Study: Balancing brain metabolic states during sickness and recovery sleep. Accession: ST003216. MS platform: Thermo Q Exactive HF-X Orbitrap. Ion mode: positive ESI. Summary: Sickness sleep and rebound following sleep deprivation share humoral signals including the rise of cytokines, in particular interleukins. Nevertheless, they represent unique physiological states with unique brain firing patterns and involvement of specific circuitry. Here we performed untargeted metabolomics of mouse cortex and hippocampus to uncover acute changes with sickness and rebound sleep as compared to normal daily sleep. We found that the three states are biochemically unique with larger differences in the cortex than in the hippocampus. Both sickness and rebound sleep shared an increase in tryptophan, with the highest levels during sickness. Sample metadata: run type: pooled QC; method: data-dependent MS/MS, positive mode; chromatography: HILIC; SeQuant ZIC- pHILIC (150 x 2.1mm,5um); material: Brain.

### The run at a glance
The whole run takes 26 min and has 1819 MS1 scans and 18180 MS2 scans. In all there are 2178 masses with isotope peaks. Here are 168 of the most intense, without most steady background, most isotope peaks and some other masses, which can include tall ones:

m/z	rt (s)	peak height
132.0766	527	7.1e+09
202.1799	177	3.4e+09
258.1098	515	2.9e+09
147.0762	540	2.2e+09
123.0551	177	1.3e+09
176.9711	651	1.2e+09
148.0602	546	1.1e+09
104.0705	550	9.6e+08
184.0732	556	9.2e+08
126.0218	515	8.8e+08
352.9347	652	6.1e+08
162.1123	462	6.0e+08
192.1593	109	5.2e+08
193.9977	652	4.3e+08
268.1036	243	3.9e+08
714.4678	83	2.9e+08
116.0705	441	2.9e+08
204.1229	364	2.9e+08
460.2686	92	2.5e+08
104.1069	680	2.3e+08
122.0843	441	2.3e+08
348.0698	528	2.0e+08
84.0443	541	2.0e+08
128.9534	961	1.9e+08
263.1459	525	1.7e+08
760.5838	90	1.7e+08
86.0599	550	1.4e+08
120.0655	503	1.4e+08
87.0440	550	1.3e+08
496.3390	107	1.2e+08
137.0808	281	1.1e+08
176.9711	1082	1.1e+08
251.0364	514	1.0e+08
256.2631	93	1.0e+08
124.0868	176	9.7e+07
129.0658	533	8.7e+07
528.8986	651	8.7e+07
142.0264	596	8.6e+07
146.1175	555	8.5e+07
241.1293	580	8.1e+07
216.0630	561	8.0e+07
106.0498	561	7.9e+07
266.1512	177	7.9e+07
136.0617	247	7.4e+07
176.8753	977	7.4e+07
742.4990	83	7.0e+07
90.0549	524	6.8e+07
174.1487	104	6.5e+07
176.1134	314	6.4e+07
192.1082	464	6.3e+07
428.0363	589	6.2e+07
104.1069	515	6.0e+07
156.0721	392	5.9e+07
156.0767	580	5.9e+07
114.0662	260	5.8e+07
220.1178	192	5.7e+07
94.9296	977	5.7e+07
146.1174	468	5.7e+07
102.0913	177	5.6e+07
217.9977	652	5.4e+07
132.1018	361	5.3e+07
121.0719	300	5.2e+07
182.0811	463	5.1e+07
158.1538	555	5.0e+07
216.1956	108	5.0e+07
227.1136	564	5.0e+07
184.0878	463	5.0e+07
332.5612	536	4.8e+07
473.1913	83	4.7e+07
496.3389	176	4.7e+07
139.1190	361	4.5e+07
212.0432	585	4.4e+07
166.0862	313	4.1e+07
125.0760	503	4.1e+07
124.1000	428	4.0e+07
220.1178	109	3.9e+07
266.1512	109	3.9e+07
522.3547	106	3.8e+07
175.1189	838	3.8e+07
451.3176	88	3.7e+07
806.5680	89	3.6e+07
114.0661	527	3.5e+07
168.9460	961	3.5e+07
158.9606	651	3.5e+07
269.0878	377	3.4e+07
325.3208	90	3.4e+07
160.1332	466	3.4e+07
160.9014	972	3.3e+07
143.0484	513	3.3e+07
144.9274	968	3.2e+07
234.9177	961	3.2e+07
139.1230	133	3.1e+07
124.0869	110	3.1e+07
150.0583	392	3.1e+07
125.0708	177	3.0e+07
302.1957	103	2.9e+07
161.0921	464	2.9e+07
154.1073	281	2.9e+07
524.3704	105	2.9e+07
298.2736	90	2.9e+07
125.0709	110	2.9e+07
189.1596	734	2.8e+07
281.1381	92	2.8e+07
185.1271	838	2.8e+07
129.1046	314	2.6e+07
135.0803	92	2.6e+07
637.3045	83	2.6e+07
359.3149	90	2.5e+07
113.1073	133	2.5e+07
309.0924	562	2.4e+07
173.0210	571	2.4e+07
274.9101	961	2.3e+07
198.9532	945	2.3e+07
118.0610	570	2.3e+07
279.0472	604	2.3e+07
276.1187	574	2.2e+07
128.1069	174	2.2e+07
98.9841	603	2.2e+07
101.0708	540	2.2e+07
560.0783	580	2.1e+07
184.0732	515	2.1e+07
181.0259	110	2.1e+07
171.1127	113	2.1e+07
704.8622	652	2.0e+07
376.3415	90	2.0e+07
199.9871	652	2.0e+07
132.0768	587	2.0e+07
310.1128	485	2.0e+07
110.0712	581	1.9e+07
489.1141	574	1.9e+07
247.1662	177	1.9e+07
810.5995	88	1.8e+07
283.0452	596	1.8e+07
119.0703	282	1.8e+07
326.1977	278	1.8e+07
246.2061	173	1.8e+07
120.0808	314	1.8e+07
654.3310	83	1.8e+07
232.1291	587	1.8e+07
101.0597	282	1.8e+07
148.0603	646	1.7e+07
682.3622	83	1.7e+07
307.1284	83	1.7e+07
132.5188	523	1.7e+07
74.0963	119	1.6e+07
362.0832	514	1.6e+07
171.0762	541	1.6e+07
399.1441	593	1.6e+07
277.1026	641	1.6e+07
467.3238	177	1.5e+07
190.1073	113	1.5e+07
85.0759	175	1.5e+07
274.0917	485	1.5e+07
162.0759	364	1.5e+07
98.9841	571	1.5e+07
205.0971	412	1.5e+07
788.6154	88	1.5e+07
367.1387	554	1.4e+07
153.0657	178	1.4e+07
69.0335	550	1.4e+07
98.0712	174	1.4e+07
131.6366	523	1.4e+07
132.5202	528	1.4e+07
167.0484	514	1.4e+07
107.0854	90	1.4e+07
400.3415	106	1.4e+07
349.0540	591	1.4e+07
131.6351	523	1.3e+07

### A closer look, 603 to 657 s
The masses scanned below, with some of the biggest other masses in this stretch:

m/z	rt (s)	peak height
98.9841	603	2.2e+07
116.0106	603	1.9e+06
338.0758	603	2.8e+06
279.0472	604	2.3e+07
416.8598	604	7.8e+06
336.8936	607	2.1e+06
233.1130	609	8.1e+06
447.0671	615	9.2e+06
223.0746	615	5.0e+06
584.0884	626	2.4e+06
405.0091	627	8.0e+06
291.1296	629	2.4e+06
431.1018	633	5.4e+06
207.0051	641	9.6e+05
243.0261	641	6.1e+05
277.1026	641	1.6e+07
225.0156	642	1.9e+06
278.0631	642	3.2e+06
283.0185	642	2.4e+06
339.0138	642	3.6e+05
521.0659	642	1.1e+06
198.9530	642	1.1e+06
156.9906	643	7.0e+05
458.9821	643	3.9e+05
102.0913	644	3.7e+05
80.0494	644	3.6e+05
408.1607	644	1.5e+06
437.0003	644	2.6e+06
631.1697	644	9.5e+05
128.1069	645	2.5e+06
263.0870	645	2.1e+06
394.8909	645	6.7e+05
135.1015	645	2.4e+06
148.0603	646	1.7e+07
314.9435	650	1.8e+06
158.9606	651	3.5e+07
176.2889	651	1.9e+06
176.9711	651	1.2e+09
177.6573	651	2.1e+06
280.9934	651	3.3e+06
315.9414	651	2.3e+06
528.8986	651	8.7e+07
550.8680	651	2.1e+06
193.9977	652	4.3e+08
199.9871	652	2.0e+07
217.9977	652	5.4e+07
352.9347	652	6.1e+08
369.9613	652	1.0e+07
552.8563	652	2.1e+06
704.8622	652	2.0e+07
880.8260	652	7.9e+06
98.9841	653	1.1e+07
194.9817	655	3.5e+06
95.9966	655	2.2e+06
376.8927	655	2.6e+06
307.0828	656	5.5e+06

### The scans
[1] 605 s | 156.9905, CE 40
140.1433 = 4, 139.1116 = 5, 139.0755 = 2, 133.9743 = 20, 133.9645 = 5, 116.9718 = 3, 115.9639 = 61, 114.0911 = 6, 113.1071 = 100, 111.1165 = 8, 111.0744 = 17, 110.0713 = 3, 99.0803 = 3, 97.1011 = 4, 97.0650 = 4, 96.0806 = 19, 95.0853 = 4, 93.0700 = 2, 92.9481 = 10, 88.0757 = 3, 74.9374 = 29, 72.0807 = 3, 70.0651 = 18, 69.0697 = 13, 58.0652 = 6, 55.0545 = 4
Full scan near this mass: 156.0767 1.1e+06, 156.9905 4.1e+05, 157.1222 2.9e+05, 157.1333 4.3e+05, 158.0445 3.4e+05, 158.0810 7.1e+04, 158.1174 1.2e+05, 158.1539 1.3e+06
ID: Unknown. The spectrum may be mixed.

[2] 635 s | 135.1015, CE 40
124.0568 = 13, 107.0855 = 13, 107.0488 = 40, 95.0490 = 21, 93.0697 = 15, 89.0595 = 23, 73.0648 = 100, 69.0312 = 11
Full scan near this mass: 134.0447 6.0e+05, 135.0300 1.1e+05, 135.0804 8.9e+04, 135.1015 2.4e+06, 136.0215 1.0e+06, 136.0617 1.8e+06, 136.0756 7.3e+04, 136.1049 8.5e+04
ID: [M+H]+ of C6H14O3; a weak lead is 2-(2-Ethoxyethoxy)ethanol, CCOCCOCCO or something close to it. Class: Organooxygen compounds.
Assigned peaks: m/z 89.0595 C4H9O2+ (C2H6O lost); m/z 73.0648 C4H9O+ (C2H6O2 lost)
Candidates for C6H14O3 [M+H]+, with the chance of each: 0.45 2-(2-Ethoxyethoxy)ethanol, CCOCCOCCO; 0.55 other

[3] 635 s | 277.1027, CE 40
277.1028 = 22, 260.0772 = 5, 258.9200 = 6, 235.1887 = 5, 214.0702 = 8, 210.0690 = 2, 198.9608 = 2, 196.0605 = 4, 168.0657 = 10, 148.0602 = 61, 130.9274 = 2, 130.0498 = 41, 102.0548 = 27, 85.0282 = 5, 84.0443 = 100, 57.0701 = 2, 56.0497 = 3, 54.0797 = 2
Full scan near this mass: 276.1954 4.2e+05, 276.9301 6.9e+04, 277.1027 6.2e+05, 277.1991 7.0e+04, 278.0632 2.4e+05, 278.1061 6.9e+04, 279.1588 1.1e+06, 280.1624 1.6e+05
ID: Level 2: .gamma.-Glutamyl-L-glutamic Acid | C10H16N2O7 | [M+H]+ | O=C(O)C(CCC(=O)O)NC(=O)CCC(N)C(=O)O.
Assigned peaks: m/z 277.1028 C10H17N2O7+ precursor; m/z 260.0772 C10H14NO7+ (NH3 lost); m/z 214.0702 C9H12NO5+ (CH5NO2 lost); m/z 196.0605 C9H10NO4+; m/z 168.0657 C8H10NO3+; m/z 148.0602 C5H10NO4+ from *NC(CCC(=O)O)C(=O)O; m/z 130.0498 C5H8NO3+ from *C(=O)CCC(N)C(=O)O; m/z 102.0548 C4H8NO2+ from *CCC(N)C(=O)O; m/z 85.0282 C4H5O2+; m/z 84.0443 C4H6NO+; m/z 56.0497 C3H6N+

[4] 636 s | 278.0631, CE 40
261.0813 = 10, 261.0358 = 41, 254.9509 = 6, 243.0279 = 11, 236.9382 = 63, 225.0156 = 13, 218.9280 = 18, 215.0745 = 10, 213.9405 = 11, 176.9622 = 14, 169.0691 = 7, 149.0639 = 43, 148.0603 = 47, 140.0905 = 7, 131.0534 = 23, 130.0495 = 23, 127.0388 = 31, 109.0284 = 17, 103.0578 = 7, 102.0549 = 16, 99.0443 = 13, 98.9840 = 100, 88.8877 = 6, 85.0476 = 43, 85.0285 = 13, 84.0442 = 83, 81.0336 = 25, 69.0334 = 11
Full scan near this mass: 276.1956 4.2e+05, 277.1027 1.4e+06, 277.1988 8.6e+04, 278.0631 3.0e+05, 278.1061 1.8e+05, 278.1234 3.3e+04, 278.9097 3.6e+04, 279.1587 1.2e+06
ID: Composition C6H17NO9P+; not identified further.
Assigned peaks: m/z 261.0358 C6H14O9P+ (NH3 lost); m/z 225.0156 C6H10O7P+ (2 H2O + NH3 lost); m/z 127.0388 C6H7O3+; m/z 109.0284 C6H5O2+; m/z 99.0443 C5H7O2+; m/z 98.9840 H4O4P+; m/z 85.0285 C4H5O2+; m/z 81.0336 C5H5O+; m/z 69.0334 C4H5O+

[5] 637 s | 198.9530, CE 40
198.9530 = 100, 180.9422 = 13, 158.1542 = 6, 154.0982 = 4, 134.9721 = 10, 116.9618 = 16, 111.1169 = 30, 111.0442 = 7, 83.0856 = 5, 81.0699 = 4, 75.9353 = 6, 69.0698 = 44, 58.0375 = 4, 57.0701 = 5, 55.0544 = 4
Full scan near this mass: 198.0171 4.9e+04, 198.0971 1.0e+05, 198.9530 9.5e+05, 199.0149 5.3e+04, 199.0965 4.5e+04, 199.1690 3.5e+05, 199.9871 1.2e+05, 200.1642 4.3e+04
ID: Composition CH6NaO6P2+; not identified further.

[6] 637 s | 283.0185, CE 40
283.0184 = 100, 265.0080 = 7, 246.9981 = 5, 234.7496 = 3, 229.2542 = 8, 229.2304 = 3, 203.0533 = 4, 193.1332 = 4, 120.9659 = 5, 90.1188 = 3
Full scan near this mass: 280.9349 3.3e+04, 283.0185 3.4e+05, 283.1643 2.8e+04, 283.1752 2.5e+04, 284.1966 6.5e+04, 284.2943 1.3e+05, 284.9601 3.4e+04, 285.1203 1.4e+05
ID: Appears at about the same time as scan 4, and together they fit one molecule, C6H13O9P, as [M+NH4]+ there and [M+Na]+ here. The ion is then C6H13NaO9P+.

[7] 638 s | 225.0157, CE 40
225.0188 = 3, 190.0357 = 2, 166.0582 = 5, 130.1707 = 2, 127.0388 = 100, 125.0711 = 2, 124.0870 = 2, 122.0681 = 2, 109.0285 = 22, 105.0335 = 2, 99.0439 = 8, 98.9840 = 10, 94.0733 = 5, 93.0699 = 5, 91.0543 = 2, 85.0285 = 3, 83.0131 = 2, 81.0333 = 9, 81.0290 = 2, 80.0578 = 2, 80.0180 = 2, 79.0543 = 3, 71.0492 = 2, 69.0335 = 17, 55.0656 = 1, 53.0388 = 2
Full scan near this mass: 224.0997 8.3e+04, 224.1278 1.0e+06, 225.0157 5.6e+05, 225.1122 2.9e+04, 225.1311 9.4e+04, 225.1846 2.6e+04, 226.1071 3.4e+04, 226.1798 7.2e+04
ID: Comes out with scan 4, and together they fit one molecule, C6H13O9P, as [M+NH4]+ there and [M+H-2H2O]+ here. So this ion is probably C6H10O7P+.
Assigned peaks: m/z 127.0388 C6H7O3+ (H3PO4 lost); m/z 109.0285 C6H5O2+; m/z 99.0439 C5H7O2+; m/z 98.9840 H4O4P+; m/z 81.0333 C5H5O+; m/z 69.0335 C4H5O+

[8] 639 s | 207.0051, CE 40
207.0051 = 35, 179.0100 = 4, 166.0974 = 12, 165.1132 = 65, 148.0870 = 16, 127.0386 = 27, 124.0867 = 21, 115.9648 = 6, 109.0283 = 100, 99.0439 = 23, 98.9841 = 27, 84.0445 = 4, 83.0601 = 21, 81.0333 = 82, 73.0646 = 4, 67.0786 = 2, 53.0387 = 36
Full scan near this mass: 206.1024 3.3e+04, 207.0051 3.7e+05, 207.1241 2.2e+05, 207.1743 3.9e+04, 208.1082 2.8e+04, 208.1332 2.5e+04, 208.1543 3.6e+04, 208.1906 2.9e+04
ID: Composition C6H8O6P+; not identified further.
Assigned peaks: m/z 207.0051 C6H8O6P+ precursor; m/z 127.0386 C6H7O3+ (HPO3 lost); m/z 109.0283 C6H5O2+ (H3PO4 lost); m/z 99.0439 C5H7O2+; m/z 98.9841 H4O4P+; m/z 81.0333 C5H5O+; m/z 53.0387 C4H5+

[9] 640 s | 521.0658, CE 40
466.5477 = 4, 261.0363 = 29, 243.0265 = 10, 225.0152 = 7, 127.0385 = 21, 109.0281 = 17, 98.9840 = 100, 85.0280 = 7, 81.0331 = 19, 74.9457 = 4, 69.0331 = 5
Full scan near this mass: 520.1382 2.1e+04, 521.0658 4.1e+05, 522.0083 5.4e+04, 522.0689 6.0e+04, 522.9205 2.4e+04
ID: Elutes with scan 4, and together they fit one molecule, C6H13O9P, as [M+NH4]+ there and [2M+H]+ here. The ion is then C12H27O18P2+.
Assigned peaks: m/z 261.0363 C6H14O9P+; m/z 243.0265 C6H12O8P+; m/z 225.0152 C6H10O7P+; m/z 127.0385 C6H7O3+; m/z 109.0281 C6H5O2+; m/z 98.9840 H4O4P+; m/z 85.0280 C4H5O2+; m/z 81.0331 C5H5O+; m/z 69.0331 C4H5O+

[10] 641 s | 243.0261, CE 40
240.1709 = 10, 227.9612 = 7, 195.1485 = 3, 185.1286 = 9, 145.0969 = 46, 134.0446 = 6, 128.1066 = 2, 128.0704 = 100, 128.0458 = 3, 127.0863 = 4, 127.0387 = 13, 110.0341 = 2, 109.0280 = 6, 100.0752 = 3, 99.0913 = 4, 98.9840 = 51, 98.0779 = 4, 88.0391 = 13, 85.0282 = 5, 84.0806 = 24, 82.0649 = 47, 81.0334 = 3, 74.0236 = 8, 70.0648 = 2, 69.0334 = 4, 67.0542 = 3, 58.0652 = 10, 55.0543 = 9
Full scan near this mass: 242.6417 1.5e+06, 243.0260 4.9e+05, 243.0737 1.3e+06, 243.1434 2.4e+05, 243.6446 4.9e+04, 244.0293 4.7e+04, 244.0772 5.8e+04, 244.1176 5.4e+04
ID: By mass alone: 109.0280 C6H5O2+, 88.0391 C3H6NO2+, 85.0282 C4H5O2+, 82.0649 C5H8N+, 74.0236 C2H4NO2+, 55.0543 C4H7+. The spectrum may be mixed.

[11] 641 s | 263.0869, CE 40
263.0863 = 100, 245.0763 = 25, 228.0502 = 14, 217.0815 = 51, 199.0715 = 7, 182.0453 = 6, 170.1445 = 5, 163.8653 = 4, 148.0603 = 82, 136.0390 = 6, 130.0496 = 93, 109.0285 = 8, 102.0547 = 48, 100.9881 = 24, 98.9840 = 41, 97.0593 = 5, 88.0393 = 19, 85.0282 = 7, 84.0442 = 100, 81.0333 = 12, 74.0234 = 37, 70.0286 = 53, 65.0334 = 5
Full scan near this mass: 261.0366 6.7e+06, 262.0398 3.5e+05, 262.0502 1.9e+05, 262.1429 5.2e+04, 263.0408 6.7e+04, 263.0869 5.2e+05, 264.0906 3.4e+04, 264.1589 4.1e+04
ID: Ion C9H15N2O7+, likely [M+H]+ of C9H14N2O7; structure open.
Assigned peaks: m/z 263.0863 C9H15N2O7+ precursor; m/z 245.0763 C9H13N2O6+ (H2O lost); m/z 228.0502 C9H10NO6+ (H2O + NH3 lost); m/z 217.0815 C8H13N2O5+ (CH2O2 lost); m/z 199.0715 C8H11N2O4+ (CH2O2 + H2O lost); m/z 182.0453 C8H8NO4+; m/z 148.0603 C5H10NO4+; m/z 136.0390 C7H6NO2+; m/z 130.0496 C5H8NO3+; m/z 109.0285 C6H5O2+; m/z 102.0547 C4H8NO2+; m/z 88.0393 C3H6NO2+; m/z 85.0282 C4H5O2+; m/z 84.0442 C4H6NO+; m/z 81.0333 C5H5O+; m/z 74.0234 C2H4NO2+; m/z 70.0286 C3H4NO+
Candidates for C9H14N2O7 [M+H]+, with the chance of each: 0.28 beta-Asp-Glu, NC(CC(=O)NC(CCC(=O)O)C(=O)O)C(=O)O; 0.04 Asp-Glu, NC(CC(=O)O)C(=O)NC(CCC(=O)O)C(=O)O; 0.68 other

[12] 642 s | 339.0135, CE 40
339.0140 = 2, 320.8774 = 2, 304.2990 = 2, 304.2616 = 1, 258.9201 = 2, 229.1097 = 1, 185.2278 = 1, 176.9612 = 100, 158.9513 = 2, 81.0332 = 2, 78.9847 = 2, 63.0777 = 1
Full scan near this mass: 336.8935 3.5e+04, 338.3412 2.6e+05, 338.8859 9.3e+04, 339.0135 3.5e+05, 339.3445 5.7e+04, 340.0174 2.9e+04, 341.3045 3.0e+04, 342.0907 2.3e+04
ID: Likely inorganic or metal-containing ion.

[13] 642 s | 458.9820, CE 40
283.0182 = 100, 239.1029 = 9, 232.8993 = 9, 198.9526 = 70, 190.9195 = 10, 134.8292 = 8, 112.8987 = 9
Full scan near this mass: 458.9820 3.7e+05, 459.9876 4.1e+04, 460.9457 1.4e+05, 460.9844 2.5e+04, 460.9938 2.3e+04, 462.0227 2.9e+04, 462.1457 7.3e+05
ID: Likely inorganic or metal-containing ion.

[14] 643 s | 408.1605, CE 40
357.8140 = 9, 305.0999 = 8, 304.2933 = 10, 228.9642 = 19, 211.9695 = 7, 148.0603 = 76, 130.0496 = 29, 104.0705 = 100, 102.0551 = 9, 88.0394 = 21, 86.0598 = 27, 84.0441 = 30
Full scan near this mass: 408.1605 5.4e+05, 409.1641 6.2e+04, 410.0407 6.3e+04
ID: Tentative formulas, best first: C15H26N3O10+, score 0.65; C24H23FNO4+, score 0.28. The first would be C15H25N3O10 as [M+H]+. Under C15H26N3O10+: fragments: 148.0603 C5H10NO4+, 130.0496 C5H8NO3+, 104.0705 C4H10NO2+, 102.0551 C4H8NO2+, 88.0394 C3H6NO2+, 86.0598 C4H8NO+, 84.0441 C4H6NO+.

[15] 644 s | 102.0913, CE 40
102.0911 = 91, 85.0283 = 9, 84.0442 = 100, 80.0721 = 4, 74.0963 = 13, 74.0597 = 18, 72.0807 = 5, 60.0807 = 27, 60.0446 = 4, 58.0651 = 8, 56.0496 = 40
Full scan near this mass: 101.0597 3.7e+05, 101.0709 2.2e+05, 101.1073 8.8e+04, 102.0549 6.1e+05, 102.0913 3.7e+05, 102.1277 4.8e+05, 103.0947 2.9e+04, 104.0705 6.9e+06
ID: Best ion formula, uncertain: C5H12NO+. The spectrum may be mixed.

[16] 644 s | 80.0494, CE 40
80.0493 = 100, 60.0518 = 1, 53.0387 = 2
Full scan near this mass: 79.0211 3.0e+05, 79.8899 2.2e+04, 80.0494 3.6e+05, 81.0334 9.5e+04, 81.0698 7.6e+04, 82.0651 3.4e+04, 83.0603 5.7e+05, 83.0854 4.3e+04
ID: Composition C5H6N+; not identified further. Possibly formed in the source.
Assigned peaks: m/z 80.0493 C5H6N+ precursor; m/z 53.0387 C4H5+ (HCN lost)

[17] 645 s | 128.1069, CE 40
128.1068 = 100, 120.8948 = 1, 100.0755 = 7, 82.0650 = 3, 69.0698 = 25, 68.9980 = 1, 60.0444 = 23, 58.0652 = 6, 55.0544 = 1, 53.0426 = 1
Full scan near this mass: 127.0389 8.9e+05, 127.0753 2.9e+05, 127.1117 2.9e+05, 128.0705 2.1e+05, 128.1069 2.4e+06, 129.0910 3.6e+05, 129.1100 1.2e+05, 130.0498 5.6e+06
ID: Composition C7H14NO+; not identified further.
Assigned peaks: m/z 128.1068 C7H14NO+ precursor; m/z 100.0755 C5H10NO+ (C2H4 lost); m/z 82.0650 C5H8N+ (C2H6O lost); m/z 69.0698 C5H9+ (C2H5NO lost); m/z 60.0444 C2H6NO+ (C5H8 lost); m/z 58.0652 C3H8N+ (C4H6O lost); m/z 55.0544 C4H7+ (C3H7NO lost)

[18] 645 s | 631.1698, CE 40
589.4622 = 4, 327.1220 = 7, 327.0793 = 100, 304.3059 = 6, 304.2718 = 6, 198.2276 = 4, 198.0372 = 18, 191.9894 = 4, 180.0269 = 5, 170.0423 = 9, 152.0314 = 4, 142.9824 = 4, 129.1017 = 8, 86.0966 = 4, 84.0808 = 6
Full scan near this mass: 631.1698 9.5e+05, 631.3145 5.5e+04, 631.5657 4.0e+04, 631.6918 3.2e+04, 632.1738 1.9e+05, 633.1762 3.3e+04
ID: Composition C22H32N4NaO16+; not identified further.
Assigned peaks: m/z 327.0793 C11H16N2NaO8+; m/z 198.0372 C6H9NNaO5+; m/z 180.0269 C6H7NNaO4+; m/z 170.0423 C5H9NNaO4+; m/z 152.0314 C5H7NNaO3+; m/z 129.1017 C6H13N2O+; m/z 86.0966 C5H12N+; m/z 84.0808 C5H10N+

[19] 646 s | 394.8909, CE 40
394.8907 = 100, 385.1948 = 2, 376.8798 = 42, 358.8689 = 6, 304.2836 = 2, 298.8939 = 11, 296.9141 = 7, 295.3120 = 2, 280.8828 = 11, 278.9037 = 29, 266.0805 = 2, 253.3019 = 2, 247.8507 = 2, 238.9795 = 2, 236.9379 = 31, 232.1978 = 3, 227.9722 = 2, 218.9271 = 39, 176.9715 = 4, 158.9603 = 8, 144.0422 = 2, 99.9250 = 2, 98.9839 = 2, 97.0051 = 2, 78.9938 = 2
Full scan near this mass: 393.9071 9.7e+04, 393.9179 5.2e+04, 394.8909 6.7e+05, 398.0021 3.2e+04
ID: Likely inorganic or metal-containing ion.

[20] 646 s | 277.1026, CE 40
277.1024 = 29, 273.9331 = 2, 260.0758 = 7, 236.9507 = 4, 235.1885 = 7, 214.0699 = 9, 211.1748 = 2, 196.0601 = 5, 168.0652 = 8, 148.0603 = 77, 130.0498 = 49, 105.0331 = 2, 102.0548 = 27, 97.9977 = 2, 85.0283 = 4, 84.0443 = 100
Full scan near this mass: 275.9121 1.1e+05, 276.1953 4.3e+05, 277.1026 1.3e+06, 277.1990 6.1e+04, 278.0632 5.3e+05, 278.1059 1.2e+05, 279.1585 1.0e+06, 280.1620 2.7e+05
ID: .gamma.-Glutamyl-L-glutamic Acid, C10H16N2O7, [M+H]+, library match (level 2). SMILES NC(CCC(=O)NC(CCC(=O)O)C(=O)O)C(=O)O.
Assigned peaks: m/z 277.1024 C10H17N2O7+ precursor; m/z 260.0758 C10H14NO7+ (NH3 lost); m/z 214.0699 C9H12NO5+ (CH5NO2 lost); m/z 196.0601 C9H10NO4+; m/z 168.0652 C8H10NO3+; m/z 148.0603 C5H10NO4+ from *NC(CCC(=O)O)C(=O)O; m/z 130.0498 C5H8NO3+ from *C(=O)CCC(N)C(=O)O; m/z 102.0548 C4H8NO2+ from *CCC(N)C(=O)O; m/z 85.0283 C4H5O2+; m/z 84.0443 C4H6NO+

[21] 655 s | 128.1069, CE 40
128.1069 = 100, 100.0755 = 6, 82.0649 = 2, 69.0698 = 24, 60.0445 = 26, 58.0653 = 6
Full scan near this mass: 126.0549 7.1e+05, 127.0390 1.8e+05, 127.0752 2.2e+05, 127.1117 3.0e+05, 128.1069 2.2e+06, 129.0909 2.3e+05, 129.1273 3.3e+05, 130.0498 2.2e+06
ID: Composition C7H14NO+; not identified further.
Assigned peaks: m/z 128.1069 C7H14NO+ precursor; m/z 100.0755 C5H10NO+ (C2H4 lost); m/z 82.0649 C5H8N+ (C2H6O lost); m/z 69.0698 C5H9+ (C2H5NO lost); m/z 60.0445 C2H6NO+ (C5H8 lost); m/z 58.0653 C3H8N+ (C4H6O lost)
Candidates for C7H13NO [M+H]+, with the chance of each: 0.17 N-cyclopentylacetamide, CC(=O)NC1CCCC1; 0.04 2,4,4-trimethyl-5,6-dihydro-1,3-oxazine, CC1=NC(C)(C)CCO1; 0.79 other

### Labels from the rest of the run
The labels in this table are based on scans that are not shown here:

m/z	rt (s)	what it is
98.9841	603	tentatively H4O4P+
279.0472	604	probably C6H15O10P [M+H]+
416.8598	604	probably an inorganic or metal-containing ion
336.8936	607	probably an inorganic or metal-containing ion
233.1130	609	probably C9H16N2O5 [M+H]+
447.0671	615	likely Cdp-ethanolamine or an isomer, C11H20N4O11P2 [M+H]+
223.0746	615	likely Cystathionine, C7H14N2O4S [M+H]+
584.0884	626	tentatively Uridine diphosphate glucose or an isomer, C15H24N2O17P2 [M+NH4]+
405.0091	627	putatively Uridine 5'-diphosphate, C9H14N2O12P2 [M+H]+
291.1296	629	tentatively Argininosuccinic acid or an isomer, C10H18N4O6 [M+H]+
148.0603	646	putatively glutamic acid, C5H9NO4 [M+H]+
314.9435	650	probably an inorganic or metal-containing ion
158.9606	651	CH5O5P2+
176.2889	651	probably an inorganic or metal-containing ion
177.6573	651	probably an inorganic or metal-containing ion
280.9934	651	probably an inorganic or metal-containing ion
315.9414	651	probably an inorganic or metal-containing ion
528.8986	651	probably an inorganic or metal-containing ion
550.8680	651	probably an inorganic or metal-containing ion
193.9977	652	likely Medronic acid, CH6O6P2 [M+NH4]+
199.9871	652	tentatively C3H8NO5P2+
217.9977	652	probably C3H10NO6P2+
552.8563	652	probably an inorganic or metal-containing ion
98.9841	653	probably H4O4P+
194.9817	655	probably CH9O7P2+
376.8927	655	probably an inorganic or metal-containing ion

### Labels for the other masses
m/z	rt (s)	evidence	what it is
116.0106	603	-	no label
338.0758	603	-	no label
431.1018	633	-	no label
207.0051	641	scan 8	C6H8O6P+
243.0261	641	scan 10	no label
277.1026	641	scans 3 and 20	putatively .gamma.-Glutamyl-L-glutamic Acid, C10H16N2O7 [M+H]+
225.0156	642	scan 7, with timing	probably [M+H-2H2O]+ of the molecule that gives 278.0631 (C6H13O9P)
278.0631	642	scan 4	C6H17NO9P+, which with 283.0185, 225.0156 and 521.0659 fits [M+NH4]+ of C6H13O9P
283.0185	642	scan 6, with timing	probably [M+Na]+ of the molecule that gives 278.0631 (C6H13O9P)
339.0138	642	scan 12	probably an inorganic or metal-containing ion
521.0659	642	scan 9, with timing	probably [2M+H]+ of the molecule that gives 278.0631 (C6H13O9P)
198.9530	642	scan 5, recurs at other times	probably CH6NaO6P2+ (perhaps background, or a peak's tail)
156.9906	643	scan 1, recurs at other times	no label (perhaps background, or a peak's tail)
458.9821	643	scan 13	probably an inorganic or metal-containing ion
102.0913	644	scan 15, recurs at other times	tentatively C5H12NO+ (the spectrum may be mixed) (perhaps background, or a peak's tail)
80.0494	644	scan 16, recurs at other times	C5H6N+ (perhaps background, or a peak's tail)
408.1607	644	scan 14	no label
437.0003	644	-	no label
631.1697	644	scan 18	C22H32N4NaO16+
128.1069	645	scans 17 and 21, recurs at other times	C7H14NO+ (perhaps background, or a peak's tail)
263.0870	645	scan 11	probably C9H14N2O7 [M+H]+
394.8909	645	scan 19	probably an inorganic or metal-containing ion
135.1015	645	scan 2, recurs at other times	tentatively 2-(2-Ethoxyethoxy)ethanol or an isomer, C6H14O3 [M+H]+, usually a lab contaminant (perhaps background, or a peak's tail)
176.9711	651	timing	probably [M+H]+ of the molecule that gives 193.9977 (likely Medronic acid)
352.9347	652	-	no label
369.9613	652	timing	probably [2M+NH4]+ of the molecule that gives 193.9977 (likely Medronic acid)
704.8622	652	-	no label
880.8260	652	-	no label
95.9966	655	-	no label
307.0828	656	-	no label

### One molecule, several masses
- At 642 s, 4 masses probably come from one molecule, C6H13O9P: 278.0631 [M+NH4]+, 283.0185 [M+Na]+, 225.0156 [M+H-2H2O]+ and 521.0659 [2M+H]+.
- At 652 s, 3 masses probably come from one molecule, likely Medronic acid (CH6O6P2): 193.9977 [M+NH4]+, 176.9711 [M+H]+ and 369.9613 [2M+NH4]+.